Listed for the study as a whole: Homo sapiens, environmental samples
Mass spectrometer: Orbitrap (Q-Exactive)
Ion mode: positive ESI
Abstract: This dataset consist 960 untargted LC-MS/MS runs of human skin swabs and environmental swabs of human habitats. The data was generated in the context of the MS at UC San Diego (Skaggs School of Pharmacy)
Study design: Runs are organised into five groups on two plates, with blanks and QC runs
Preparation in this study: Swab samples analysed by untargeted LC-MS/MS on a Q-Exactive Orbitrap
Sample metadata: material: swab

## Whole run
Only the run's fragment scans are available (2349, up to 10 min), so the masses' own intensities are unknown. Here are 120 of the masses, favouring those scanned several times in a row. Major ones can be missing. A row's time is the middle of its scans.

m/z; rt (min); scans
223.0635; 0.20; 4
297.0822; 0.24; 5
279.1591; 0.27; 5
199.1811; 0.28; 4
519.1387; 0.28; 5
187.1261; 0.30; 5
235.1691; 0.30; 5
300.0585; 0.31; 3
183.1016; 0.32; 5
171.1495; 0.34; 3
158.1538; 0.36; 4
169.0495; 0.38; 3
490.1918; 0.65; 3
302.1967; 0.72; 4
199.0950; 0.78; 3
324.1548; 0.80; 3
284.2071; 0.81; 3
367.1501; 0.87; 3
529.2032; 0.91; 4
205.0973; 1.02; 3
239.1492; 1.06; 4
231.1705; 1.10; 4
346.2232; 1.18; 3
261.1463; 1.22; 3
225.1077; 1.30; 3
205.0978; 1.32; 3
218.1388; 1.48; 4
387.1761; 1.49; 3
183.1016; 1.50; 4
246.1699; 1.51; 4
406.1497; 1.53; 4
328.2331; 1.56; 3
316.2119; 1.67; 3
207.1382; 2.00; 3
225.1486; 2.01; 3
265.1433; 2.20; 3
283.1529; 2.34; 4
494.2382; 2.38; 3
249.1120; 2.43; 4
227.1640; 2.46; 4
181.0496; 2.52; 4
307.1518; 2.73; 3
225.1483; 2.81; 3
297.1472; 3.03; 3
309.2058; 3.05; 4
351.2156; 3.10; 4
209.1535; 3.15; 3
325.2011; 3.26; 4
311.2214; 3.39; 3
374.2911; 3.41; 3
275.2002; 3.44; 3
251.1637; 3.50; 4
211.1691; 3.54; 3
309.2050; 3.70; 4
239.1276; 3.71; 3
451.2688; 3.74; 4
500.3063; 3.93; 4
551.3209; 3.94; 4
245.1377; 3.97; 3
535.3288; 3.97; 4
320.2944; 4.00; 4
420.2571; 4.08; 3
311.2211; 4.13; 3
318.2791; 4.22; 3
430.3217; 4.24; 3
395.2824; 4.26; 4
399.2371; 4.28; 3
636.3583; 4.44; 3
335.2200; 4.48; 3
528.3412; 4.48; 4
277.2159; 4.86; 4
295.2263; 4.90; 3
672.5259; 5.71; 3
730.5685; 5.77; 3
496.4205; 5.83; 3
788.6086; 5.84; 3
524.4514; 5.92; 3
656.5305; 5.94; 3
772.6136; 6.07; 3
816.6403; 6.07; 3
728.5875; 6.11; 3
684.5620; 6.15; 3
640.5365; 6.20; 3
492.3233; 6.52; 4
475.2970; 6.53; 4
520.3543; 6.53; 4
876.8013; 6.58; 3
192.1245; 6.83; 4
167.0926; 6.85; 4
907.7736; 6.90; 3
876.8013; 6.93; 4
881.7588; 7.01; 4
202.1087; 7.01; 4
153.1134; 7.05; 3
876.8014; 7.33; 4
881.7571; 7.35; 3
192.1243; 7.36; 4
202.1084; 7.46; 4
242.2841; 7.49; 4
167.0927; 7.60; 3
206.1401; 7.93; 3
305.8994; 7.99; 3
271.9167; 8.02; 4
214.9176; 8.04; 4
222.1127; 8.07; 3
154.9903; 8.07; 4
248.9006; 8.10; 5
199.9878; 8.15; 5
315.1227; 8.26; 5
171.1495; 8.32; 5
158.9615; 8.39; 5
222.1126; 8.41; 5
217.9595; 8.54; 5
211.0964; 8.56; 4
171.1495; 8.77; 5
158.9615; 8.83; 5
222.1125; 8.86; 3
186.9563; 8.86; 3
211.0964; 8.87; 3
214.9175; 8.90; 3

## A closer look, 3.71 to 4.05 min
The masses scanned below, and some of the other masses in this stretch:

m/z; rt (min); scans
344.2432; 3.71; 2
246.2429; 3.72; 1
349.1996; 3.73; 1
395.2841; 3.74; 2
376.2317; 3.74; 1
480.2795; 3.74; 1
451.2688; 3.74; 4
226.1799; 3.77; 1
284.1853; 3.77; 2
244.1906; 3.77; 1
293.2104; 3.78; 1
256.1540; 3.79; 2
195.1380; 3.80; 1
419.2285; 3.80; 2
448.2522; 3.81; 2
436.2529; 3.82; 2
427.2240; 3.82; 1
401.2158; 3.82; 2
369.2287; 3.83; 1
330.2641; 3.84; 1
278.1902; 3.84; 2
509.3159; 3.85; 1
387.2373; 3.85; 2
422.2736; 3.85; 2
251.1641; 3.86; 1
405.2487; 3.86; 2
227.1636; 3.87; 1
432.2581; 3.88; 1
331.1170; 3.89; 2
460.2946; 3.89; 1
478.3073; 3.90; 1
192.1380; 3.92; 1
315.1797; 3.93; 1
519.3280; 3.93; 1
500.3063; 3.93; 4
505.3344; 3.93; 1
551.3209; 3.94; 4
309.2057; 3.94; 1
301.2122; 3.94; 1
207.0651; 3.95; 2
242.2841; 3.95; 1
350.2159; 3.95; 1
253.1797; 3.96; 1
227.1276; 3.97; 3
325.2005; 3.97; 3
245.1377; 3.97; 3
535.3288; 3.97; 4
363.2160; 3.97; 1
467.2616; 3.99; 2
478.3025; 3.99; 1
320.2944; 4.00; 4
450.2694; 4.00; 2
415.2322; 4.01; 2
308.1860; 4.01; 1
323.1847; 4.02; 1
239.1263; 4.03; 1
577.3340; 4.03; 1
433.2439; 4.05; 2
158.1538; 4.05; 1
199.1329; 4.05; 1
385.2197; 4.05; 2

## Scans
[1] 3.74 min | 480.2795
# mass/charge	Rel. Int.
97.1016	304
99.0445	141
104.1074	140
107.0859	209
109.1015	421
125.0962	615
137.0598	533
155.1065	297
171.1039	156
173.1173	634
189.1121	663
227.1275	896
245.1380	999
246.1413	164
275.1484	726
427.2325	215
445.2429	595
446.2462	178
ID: Best ion formula, uncertain: C22H42NO10+.
Peaks:
- m/z 445.2429 C22H37O9+ (H2O + NH3 lost)
- m/z 427.2325 C22H35O8+ (2 H2O + NH3 lost)
- m/z 275.1484 C13H23O6+
- m/z 245.1380 C12H21O5+
- m/z 227.1275 C12H19O4+
- m/z 189.1121 C9H17O4+
- m/z 173.1173 C9H17O3+
- m/z 171.1039 C12H13N+•
- m/z 155.1065 C9H15O2+
- m/z 137.0598 C8H9O2+
- m/z 125.0962 C8H13O+
- m/z 109.1015 C8H13+
- m/z 107.0859 C8H11+
- m/z 99.0445 C5H7O2+
- m/z 97.1016 C7H13+

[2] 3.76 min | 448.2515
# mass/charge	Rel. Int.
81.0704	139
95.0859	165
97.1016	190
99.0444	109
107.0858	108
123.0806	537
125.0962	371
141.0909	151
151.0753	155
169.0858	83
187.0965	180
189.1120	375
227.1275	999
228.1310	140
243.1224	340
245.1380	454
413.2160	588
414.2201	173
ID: Best ion formula, uncertain: C21H38NO9+.
Peaks:
- m/z 413.2160 C21H33O8+ (H2O + NH3 lost)
- m/z 245.1380 C12H21O5+
- m/z 243.1224 C12H19O5+
- m/z 227.1275 C12H19O4+
- m/z 189.1120 C9H17O4+
- m/z 187.0965 C9H15O4+
- m/z 169.0858 C9H13O3+
- m/z 151.0753 C9H11O2+
- m/z 141.0909 C8H13O2+
- m/z 125.0962 C8H13O+
- m/z 123.0806 C8H11O+
- m/z 107.0858 C8H11+
- m/z 99.0444 C5H7O2+
- m/z 97.1016 C7H13+
- m/z 95.0859 C7H11+
- m/z 81.0704 C6H9+

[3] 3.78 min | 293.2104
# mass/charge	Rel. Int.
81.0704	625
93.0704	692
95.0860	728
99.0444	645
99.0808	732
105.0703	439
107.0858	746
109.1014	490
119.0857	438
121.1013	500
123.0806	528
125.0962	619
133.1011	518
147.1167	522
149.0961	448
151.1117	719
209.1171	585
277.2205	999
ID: Composition C18H29O3+; not identified further.
Peaks:
- m/z 209.1171 C12H17O3+ (C6H12 lost)
- m/z 151.1117 C10H15O+
- m/z 149.0961 C10H13O+
- m/z 147.1167 C11H15+
- m/z 133.1011 C10H13+
- m/z 125.0962 C8H13O+
- m/z 123.0806 C8H11O+
- m/z 121.1013 C9H13+
- m/z 119.0857 C9H11+
- m/z 109.1014 C8H13+
- m/z 107.0858 C8H11+
- m/z 105.0703 C8H9+
- m/z 99.0808 C6H11O+
- m/z 99.0444 C5H7O2+
- m/z 95.0860 C7H11+
- m/z 93.0704 C7H9+
- m/z 81.0704 C6H9+

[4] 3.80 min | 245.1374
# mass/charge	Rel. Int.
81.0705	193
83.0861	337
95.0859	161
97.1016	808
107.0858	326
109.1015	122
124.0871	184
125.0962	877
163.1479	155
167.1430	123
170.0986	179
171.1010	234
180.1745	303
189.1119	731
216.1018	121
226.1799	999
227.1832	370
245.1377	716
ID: Best ion formula, uncertain: C12H21O5+.
Peaks:
- m/z 245.1377 precursor
- m/z 189.1119 C9H17O4+ (C3H4O lost)
- m/z 171.1010 C9H15O3+ (C3H6O2 lost)
- m/z 167.1430 C11H19O+ (CH2O4 lost)
- m/z 125.0962 C8H13O+
- m/z 109.1015 C8H13+
- m/z 107.0858 C8H11+
- m/z 97.1016 C7H13+
- m/z 95.0859 C7H11+
- m/z 83.0861 C6H11+
- m/z 81.0705 C6H9+

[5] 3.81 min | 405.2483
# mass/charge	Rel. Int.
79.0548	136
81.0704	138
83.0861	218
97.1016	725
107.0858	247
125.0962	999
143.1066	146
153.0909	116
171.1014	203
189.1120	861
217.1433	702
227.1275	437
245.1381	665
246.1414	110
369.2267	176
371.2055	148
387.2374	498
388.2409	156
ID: Best ion formula, uncertain: C20H37O8+.
Peaks:
- m/z 387.2374 C20H35O7+ (H2O lost)
- m/z 371.2055 C19H31O7+
- m/z 369.2267 C20H33O6+ (2 H2O lost)
- m/z 245.1381 C12H21O5+
- m/z 227.1275 C12H19O4+
- m/z 217.1433 C11H21O4+
- m/z 189.1120 C9H17O4+
- m/z 171.1014 C9H15O3+
- m/z 153.0909 C9H13O2+
- m/z 143.1066 C8H15O2+
- m/z 125.0962 C8H13O+
- m/z 107.0858 C8H11+
- m/z 97.1016 C7H13+
- m/z 83.0861 C6H11+
- m/z 81.0704 C6H9+
- m/z 79.0548 C6H7+

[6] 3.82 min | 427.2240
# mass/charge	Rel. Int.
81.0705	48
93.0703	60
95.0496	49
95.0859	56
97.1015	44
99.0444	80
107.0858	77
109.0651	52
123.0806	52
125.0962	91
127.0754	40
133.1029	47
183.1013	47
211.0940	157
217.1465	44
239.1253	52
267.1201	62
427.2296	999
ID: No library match. No formula scored well. Low-mass fragments fit 127.0754 C7H11O2+, 125.0962 C8H13O+, 123.0806 C8H11O+, 109.0651 C7H9O+, 107.0858 C8H11+, 99.0444 C5H7O2+, 97.1015 C7H13+, 95.0859 C7H11+, 95.0496 C6H7O+, 93.0703 C7H9+, 81.0705 C6H9+.

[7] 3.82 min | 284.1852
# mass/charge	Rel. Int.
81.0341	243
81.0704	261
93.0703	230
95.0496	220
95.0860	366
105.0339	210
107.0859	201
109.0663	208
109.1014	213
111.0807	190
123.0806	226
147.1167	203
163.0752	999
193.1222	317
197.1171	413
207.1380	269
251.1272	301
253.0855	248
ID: Best ion formula, uncertain: C15H26NO4+.
Chance of each structure for C15H22O4 [M+NH4]+:
- 4,8-Dihydroxyeudesm-7(11)-en-12,8-olide, CC1=C2CC3C(C)(O)CCCC3(C)CC2(O)OC1=O, p=21%
- other, p=79%
Peaks:
- m/z 207.1380 C13H19O2+ (C2H7NO2 lost)
- m/z 197.1171 C11H17O3+ (C4H9NO lost)
- m/z 193.1222 C12H17O2+ (C3H9NO2 lost)
- m/z 147.1167 C11H15+
- m/z 123.0806 C8H11O+
- m/z 111.0807 C7H11O+
- m/z 109.1014 C8H13+
- m/z 107.0859 C8H11+
- m/z 105.0339 C7H5O+
- m/z 95.0860 C7H11+
- m/z 95.0496 C6H7O+
- m/z 93.0703 C7H9+
- m/z 81.0704 C6H9+
- m/z 81.0341 C5H5O+

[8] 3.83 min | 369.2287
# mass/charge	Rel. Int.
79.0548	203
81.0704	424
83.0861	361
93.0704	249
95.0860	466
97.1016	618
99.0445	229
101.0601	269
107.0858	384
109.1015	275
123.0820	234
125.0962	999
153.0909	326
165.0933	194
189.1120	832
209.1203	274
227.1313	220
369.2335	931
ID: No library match. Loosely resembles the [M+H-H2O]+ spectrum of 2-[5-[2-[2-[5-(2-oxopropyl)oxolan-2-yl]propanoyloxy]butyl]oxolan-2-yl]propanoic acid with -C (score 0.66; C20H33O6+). Candidate ion formulas, none certain: C20H33O6+, score 0.16. Low-mass fragments fit 125.0962 C8H13O+, 109.1015 C8H13+, 107.0858 C8H11+, 101.0601 C5H9O2+, 99.0445 C5H7O2+, 97.1016 C7H13+, 95.0860 C7H11+, 93.0704 C7H9+, 83.0861 C6H11+, 81.0704 C6H9+, 79.0548 C6H7+.

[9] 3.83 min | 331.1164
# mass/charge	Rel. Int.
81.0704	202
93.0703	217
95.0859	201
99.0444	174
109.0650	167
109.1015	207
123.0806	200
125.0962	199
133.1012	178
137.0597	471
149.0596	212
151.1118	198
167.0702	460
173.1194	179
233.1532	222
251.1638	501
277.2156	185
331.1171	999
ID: Best ion formula, uncertain: C18H19O6+. A better scan would help confirm this.
Peaks:
- m/z 331.1171 precursor
- m/z 167.0702 C9H11O3+
- m/z 151.1118 C10H15O+
- m/z 149.0596 C9H9O2+
- m/z 137.0597 C8H9O2+
- m/z 133.1012 C10H13+
- m/z 125.0962 C8H13O+
- m/z 123.0806 C8H11O+
- m/z 109.1015 C8H13+
- m/z 109.0650 C7H9O+
- m/z 99.0444 C5H7O2+
- m/z 95.0859 C7H11+
- m/z 93.0703 C7H9+
- m/z 81.0704 C6H9+

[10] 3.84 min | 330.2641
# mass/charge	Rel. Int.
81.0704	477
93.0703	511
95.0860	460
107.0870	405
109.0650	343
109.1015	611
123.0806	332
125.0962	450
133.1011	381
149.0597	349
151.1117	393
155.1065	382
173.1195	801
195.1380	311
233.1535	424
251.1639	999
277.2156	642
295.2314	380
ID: Composition C18H36NO4+; not identified further.
Peaks:
- m/z 277.2156 C18H29O2+ (2 H2O + NH3 lost)
- m/z 173.1195 C12H15N+•
- m/z 155.1065 C9H15O2+
- m/z 151.1117 C10H15O+
- m/z 149.0597 C9H9O2+
- m/z 133.1011 C10H13+
- m/z 125.0962 C8H13O+
- m/z 123.0806 C8H11O+
- m/z 109.1015 C8H13+
- m/z 109.0650 C7H9O+
- m/z 95.0860 C7H11+
- m/z 93.0703 C7H9+
- m/z 81.0704 C6H9+

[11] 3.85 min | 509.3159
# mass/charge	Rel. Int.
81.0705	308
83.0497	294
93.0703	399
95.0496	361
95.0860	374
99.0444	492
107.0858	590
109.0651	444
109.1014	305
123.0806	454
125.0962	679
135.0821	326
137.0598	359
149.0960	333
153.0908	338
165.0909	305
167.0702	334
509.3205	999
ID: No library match. Candidate ion formulas, none certain: C34H41N2O2+, score 0.29; C26H45N4O4S+, score 0.16. Low-mass fragments fit 125.0962 C8H13O+, 123.0806 C8H11O+, 109.1014 C8H13+, 109.0651 C7H9O+, 107.0858 C8H11+, 99.0444 C5H7O2+, 95.0860 C7H11+, 95.0496 C6H7O+, 93.0703 C7H9+, 83.0497 C5H7O+, 81.0705 C6H9+.

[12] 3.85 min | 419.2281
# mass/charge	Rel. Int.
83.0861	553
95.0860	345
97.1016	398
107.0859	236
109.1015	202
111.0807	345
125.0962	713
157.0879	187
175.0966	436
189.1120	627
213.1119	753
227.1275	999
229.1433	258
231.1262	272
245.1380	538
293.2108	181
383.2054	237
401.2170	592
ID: Best ion formula, uncertain: C20H35O9+.
Peaks:
- m/z 401.2170 C20H33O8+ (H2O lost)
- m/z 383.2054 C20H31O7+ (2 H2O lost)
- m/z 293.2108 C18H29O3+
- m/z 245.1380 C12H21O5+
- m/z 229.1433 C12H21O4+
- m/z 227.1275 C12H19O4+
- m/z 213.1119 C11H17O4+
- m/z 189.1120 C9H17O4+
- m/z 175.0966 C8H15O4+
- m/z 125.0962 C8H13O+
- m/z 111.0807 C7H11O+
- m/z 109.1015 C8H13+
- m/z 107.0859 C8H11+
- m/z 97.1016 C7H13+
- m/z 95.0860 C7H11+
- m/z 83.0861 C6H11+

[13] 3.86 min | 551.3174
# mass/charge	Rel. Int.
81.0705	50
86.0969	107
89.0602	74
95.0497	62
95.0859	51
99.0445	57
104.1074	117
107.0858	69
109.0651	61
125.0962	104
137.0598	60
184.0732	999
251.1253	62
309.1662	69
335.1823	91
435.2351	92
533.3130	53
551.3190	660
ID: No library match. No formula scored well. Low-mass fragments fit 125.0962 C8H13O+, 109.0651 C7H9O+, 107.0858 C8H11+, 104.1074 C5H14NO+, 99.0445 C5H7O2+, 95.0859 C7H11+, 95.0497 C6H7O+, 89.0602 C4H9O2+, 86.0969 C5H12N+, 81.0705 C6H9+.

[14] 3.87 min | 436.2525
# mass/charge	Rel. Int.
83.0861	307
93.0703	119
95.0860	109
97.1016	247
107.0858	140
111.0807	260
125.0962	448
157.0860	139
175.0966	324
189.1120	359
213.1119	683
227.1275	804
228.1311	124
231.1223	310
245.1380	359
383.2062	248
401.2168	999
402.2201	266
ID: Best ion formula, uncertain: C20H38NO9+.
Peaks:
- m/z 401.2168 C20H33O8+ (H2O + NH3 lost)
- m/z 383.2062 C20H31O7+ (2 H2O + NH3 lost)
- m/z 245.1380 C12H21O5+
- m/z 231.1223 C11H19O5+
- m/z 227.1275 C12H19O4+
- m/z 213.1119 C11H17O4+
- m/z 189.1120 C9H17O4+
- m/z 175.0966 C8H15O4+
- m/z 157.0860 C8H13O3+
- m/z 125.0962 C8H13O+
- m/z 111.0807 C7H11O+
- m/z 107.0858 C8H11+
- m/z 97.1016 C7H13+
- m/z 95.0860 C7H11+
- m/z 93.0703 C7H9+
- m/z 83.0861 C6H11+

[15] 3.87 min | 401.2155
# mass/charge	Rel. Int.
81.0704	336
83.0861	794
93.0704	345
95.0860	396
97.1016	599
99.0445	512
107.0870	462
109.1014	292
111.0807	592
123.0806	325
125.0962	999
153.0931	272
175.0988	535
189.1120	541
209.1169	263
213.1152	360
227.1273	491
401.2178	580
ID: Tentatively (AA-BD)2 cylic, O=C1CCCCC(=O)OCCCCOC(=O)CCCCC(=O)OCCCCO1 or a related isomer (C20H32O8, [M+H]+). A better scan would help confirm this.
Chance of each structure:
- (AA-BD)2 cylic, O=C1CCCCC(=O)OCCCCOC(=O)CCCCC(=O)OCCCCO1 as [M+H]+, p=40%
- (AA-BD)2 linear, O=C(O)CCCCC(=O)OCCCCOC(=O)CCCCC(=O)OCCCCO as [M+H-H2O]+, p=3%
- other, p=57%
Peaks:
- m/z 401.2178 precursor
- m/z 227.1273 C12H19O4+
- m/z 209.1169 C12H17O3+
- m/z 189.1120 C9H17O4+
- m/z 125.0962 C8H13O+
- m/z 123.0806 C8H11O+
- m/z 111.0807 C7H11O+
- m/z 109.1014 C8H13+
- m/z 99.0445 C5H7O2+
- m/z 97.1016 C7H13+
- m/z 95.0860 C7H11+
- m/z 93.0704 C7H9+
- m/z 83.0861 C6H11+
- m/z 81.0704 C6H9+

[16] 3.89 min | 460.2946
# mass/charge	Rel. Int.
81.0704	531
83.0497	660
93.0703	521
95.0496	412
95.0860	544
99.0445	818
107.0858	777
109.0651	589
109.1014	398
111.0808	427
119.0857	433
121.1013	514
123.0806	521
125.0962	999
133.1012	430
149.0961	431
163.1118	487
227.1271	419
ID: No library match. Candidate ion formulas, none certain: C29H38N3O2+, score 0.42. Low-mass fragments fit 133.1012 C10H13+, 125.0962 C8H13O+, 123.0806 C8H11O+, 121.1013 C9H13+, 119.0857 C9H11+, 111.0808 C7H11O+, 109.1014 C8H13+, 109.0651 C7H9O+, 107.0858 C8H11+, 99.0445 C5H7O2+, 95.0860 C7H11+, 95.0496 C6H7O+, 93.0703 C7H9+, 83.0497 C5H7O+, 81.0704 C6H9+.

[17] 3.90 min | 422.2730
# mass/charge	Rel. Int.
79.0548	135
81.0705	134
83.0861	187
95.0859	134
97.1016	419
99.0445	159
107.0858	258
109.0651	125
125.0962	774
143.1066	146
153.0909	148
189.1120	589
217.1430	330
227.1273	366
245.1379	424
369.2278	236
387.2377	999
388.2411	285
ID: Best ion formula, uncertain: C20H40NO8+.
Peaks:
- m/z 387.2377 C20H35O7+ (H2O + NH3 lost)
- m/z 369.2278 C20H33O6+ (2 H2O + NH3 lost)
- m/z 245.1379 C12H21O5+
- m/z 227.1273 C12H19O4+
- m/z 217.1430 C11H21O4+
- m/z 189.1120 C9H17O4+
- m/z 153.0909 C9H13O2+
- m/z 143.1066 C8H15O2+
- m/z 125.0962 C8H13O+
- m/z 109.0651 C7H9O+
- m/z 107.0858 C8H11+
- m/z 99.0445 C5H7O2+
- m/z 97.1016 C7H13+
- m/z 95.0859 C7H11+
- m/z 83.0861 C6H11+
- m/z 81.0705 C6H9+
- m/z 79.0548 C6H7+

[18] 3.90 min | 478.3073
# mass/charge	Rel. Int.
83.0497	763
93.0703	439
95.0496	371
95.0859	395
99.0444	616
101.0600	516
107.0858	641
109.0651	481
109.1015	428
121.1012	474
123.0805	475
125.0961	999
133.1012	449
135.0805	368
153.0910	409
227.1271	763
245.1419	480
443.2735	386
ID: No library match. Candidate ion formulas, none certain: C27H45NO4P+, score 0.88. Top candidate: [M+H]+ of C27H44NO4P. If C27H45NO4P+: peaks explained: 443.2735 C27H40O3P+, 135.0805 C9H11O+, 133.1012 C10H13+, 125.0961 C8H13O+, 123.0805 C8H11O+, 121.1012 C9H13+, 109.1015 C8H13+, 109.0651 C7H9O+, 107.0858 C8H11+, 95.0859 C7H11+, 95.0496 C6H7O+, 93.0703 C7H9+, 83.0497 C5H7O+.

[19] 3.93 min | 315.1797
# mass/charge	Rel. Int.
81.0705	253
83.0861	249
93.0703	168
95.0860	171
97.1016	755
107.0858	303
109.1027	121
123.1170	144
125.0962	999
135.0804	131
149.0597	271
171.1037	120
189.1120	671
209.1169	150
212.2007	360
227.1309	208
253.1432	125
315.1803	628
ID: C16H27O6+; most likely C16H26O6 as [M+H]+. No structure assigned. A better scan would help confirm this.
Peaks:
- m/z 315.1803 precursor
- m/z 253.1432 C14H21O4+ (C2H6O2 lost)
- m/z 209.1169 C12H17O3+
- m/z 189.1120 C9H17O4+
- m/z 149.0597 C9H9O2+
- m/z 135.0804 C9H11O+
- m/z 125.0962 C8H13O+
- m/z 123.1170 C9H15+
- m/z 107.0858 C8H11+
- m/z 97.1016 C7H13+
- m/z 95.0860 C7H11+
- m/z 93.0703 C7H9+
- m/z 83.0861 C6H11+
- m/z 81.0705 C6H9+

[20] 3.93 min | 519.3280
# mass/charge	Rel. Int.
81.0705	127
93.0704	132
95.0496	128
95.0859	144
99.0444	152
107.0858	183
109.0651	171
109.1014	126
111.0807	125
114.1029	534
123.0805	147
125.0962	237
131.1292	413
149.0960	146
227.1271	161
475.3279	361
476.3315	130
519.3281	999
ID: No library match. No formula scored well. Low-mass fragments fit 131.1292 C5H15N4+, 125.0962 C8H13O+, 123.0805 C8H11O+, 111.0807 C7H11O+, 109.1014 C8H13+, 109.0651 C7H9O+, 107.0858 C8H11+, 99.0444 C5H7O2+, 95.0859 C7H11+, 95.0496 C6H7O+, 93.0704 C7H9+, 81.0705 C6H9+.

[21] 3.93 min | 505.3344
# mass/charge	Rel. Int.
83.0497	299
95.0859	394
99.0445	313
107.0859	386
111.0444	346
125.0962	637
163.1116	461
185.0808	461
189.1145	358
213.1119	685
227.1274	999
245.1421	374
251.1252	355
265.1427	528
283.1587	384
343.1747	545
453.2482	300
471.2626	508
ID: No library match. No formula scored well. Low-mass fragments fit 125.0962 C8H13O+, 111.0444 C6H7O2+, 107.0859 C8H11+, 99.0445 C5H7O2+, 95.0859 C7H11+, 83.0497 C5H7O+.

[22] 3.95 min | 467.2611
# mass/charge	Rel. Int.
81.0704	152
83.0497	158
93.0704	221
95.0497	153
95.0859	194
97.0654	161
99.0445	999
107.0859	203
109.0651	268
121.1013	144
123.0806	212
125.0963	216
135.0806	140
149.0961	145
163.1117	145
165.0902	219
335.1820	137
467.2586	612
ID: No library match. Candidate ion formulas, none certain: C23H40NaO8+, score 0.13; C20H39N2O10+, score 0.10. Low-mass fragments fit 149.0961 C10H13O+, 135.0806 C9H11O+, 125.0963 C8H13O+, 123.0806 C8H11O+, 121.1013 C9H13+, 109.0651 C7H9O+, 107.0859 C8H11+, 99.0445 C5H7O2+, 97.0654 C6H9O+, 95.0859 C7H11+, 95.0497 C6H7O+, 93.0704 C7H9+, 83.0497 C5H7O+, 81.0704 C6H9+.

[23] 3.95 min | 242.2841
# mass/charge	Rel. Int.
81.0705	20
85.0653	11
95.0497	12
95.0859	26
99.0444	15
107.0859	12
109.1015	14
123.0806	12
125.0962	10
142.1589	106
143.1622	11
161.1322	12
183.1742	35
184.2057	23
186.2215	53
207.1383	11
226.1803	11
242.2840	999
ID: [M]+ of C16H36N, probably Tetrabutylammonium, CCCC[N+](CCCC)(CCCC)CCCC.

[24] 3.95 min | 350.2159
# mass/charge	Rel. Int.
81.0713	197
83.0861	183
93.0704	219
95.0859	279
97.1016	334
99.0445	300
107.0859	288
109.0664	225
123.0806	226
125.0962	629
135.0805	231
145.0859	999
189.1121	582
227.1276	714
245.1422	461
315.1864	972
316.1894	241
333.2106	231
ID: Composition C16H32NO7+; not identified further.
Peaks:
- m/z 245.1422 C15H19NO2+•
- m/z 189.1121 C9H17O4+
- m/z 145.0859 C7H13O3+
- m/z 135.0805 C9H11O+
- m/z 125.0962 C8H13O+
- m/z 123.0806 C8H11O+
- m/z 107.0859 C8H11+
- m/z 99.0445 C5H7O2+
- m/z 97.1016 C7H13+
- m/z 95.0859 C7H11+
- m/z 93.0704 C7H9+
- m/z 83.0861 C6H11+

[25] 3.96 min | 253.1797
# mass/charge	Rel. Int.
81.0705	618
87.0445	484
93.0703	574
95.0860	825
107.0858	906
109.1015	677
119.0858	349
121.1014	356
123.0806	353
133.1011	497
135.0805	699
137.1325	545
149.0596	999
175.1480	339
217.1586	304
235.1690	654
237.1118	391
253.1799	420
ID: C15H25O3+; most likely C15H24O3 as [M+H]+. No structure assigned.
Peaks:
- m/z 253.1799 precursor
- m/z 235.1690 C15H23O2+ (H2O lost)
- m/z 217.1586 C15H21O+ (2 H2O lost)
- m/z 175.1480 C13H19+ (C2H6O3 lost)
- m/z 137.1325 C10H17+
- m/z 135.0805 C9H11O+
- m/z 133.1011 C10H13+
- m/z 123.0806 C8H11O+
- m/z 121.1014 C9H13+
- m/z 119.0858 C9H11+
- m/z 109.1015 C8H13+
- m/z 107.0858 C8H11+
- m/z 95.0860 C7H11+
- m/z 93.0703 C7H9+
- m/z 87.0445 C4H7O2+
- m/z 81.0705 C6H9+

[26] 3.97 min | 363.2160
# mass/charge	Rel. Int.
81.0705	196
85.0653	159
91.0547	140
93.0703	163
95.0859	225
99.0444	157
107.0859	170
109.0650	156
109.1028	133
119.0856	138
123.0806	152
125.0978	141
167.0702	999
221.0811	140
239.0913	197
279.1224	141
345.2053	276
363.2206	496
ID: Best ion formula, uncertain: C19H32NaO5+. This ion alone may not settle the call.
Peaks:
- m/z 345.2053 C19H30NaO4+ (H2O lost)
- m/z 167.0702 C9H11O3+
- m/z 123.0806 C8H11O+
- m/z 119.0856 C9H11+
- m/z 109.0650 C7H9O+
- m/z 107.0859 C8H11+
- m/z 99.0444 C5H7O2+
- m/z 95.0859 C7H11+
- m/z 93.0703 C7H9+
- m/z 91.0547 C7H7+
- m/z 85.0653 C5H9O+
- m/z 81.0705 C6H9+

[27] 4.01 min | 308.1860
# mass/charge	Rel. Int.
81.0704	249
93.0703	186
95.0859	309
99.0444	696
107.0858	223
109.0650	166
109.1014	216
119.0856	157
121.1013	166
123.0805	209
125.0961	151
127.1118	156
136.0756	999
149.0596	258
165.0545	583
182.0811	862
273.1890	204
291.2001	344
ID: Composition C17H26NO4+; not identified further.
Peaks:
- m/z 182.0811 C9H12NO3+
- m/z 165.0545 C9H9O3+
- m/z 149.0596 C9H9O2+
- m/z 136.0756 C8H10NO+
- m/z 127.1118 C8H15O+
- m/z 125.0961 C8H13O+
- m/z 123.0805 C8H11O+
- m/z 121.1013 C9H13+
- m/z 119.0856 C9H11+
- m/z 109.1014 C8H13+
- m/z 109.0650 C7H9O+
- m/z 107.0858 C8H11+
- m/z 99.0444 C5H7O2+
- m/z 95.0859 C7H11+
- m/z 93.0703 C7H9+
- m/z 81.0704 C6H9+

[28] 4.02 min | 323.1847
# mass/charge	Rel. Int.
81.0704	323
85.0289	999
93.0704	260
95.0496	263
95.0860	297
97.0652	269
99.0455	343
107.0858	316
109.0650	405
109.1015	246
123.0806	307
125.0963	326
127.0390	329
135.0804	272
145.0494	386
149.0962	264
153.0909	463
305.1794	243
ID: Composition C18H27O5+; not identified further.
Peaks:
- m/z 153.0909 C9H13O2+
- m/z 149.0962 C10H13O+
- m/z 145.0494 C6H9O4+
- m/z 135.0804 C9H11O+
- m/z 127.0390 C6H7O3+
- m/z 125.0963 C8H13O+
- m/z 123.0806 C8H11O+
- m/z 109.1015 C8H13+
- m/z 109.0650 C7H9O+
- m/z 107.0858 C8H11+
- m/z 97.0652 C6H9O+
- m/z 95.0860 C7H11+
- m/z 95.0496 C6H7O+
- m/z 93.0704 C7H9+
- m/z 85.0289 C4H5O2+
- m/z 81.0704 C6H9+

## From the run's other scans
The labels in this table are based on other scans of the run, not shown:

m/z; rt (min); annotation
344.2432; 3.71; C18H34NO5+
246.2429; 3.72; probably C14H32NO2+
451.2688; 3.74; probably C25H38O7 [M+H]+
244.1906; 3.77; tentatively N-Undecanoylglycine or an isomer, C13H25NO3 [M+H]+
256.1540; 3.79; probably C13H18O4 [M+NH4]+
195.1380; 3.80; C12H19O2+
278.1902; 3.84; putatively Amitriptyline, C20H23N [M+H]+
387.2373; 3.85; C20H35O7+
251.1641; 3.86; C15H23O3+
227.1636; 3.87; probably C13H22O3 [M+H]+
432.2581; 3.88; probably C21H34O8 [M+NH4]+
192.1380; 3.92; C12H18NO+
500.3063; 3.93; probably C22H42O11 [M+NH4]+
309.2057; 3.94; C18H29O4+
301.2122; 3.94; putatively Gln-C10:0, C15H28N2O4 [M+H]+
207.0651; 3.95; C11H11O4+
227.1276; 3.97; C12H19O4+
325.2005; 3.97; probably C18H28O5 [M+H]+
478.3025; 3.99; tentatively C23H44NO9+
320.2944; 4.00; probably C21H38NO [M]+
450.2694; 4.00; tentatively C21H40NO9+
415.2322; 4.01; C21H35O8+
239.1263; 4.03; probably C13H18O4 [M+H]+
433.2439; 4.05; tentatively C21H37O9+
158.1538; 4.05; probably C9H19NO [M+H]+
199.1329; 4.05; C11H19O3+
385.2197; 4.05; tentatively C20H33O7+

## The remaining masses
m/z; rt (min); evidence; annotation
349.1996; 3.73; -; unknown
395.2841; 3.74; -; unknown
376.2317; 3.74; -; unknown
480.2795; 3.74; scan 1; tentatively C22H42NO10+
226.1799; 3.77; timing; probably [M+H-H2O]+ of the molecule that gives 244.1906 (tentatively N-Undecanoylglycine or an isomer)
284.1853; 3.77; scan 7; tentatively C15H26NO4+
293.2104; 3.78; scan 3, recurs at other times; C18H29O3+ (perhaps background, or a peak's tail)
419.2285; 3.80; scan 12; tentatively C20H35O9+
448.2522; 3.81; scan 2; tentatively C21H38NO9+
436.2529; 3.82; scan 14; tentatively C20H38NO9+
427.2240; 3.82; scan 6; unknown
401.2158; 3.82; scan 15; tentatively (AA-BD)2 cylic or an isomer, C20H32O8 [M+H]+, usually a lab contaminant
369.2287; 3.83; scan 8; unknown
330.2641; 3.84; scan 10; C18H36NO4+
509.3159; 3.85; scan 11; unknown
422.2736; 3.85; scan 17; tentatively C20H40NO8+
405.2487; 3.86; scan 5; tentatively C20H37O8+
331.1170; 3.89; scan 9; tentatively C18H19O6+
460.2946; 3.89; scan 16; unknown
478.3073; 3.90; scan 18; unknown
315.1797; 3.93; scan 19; probably C16H26O6 [M+H]+
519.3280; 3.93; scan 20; unknown
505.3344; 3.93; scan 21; unknown
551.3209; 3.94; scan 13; unknown
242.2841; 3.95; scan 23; likely Tetrabutylammonium, C16H36N [M]+, usually a lab contaminant
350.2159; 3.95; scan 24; C16H32NO7+
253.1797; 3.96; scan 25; probably C15H24O3 [M+H]+
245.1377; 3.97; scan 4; tentatively C12H21O5+
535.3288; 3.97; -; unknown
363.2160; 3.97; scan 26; tentatively C19H32NaO5+
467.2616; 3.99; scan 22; unknown
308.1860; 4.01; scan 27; C17H26NO4+
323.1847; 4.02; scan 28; C18H27O5+
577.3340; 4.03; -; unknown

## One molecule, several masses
- At 3.77 min, 2 masses probably come from one molecule, tentatively N-Undecanoylglycine or an isomer (C13H25NO3): 244.1906 [M+H]+ and 226.1799 [M+H-H2O]+.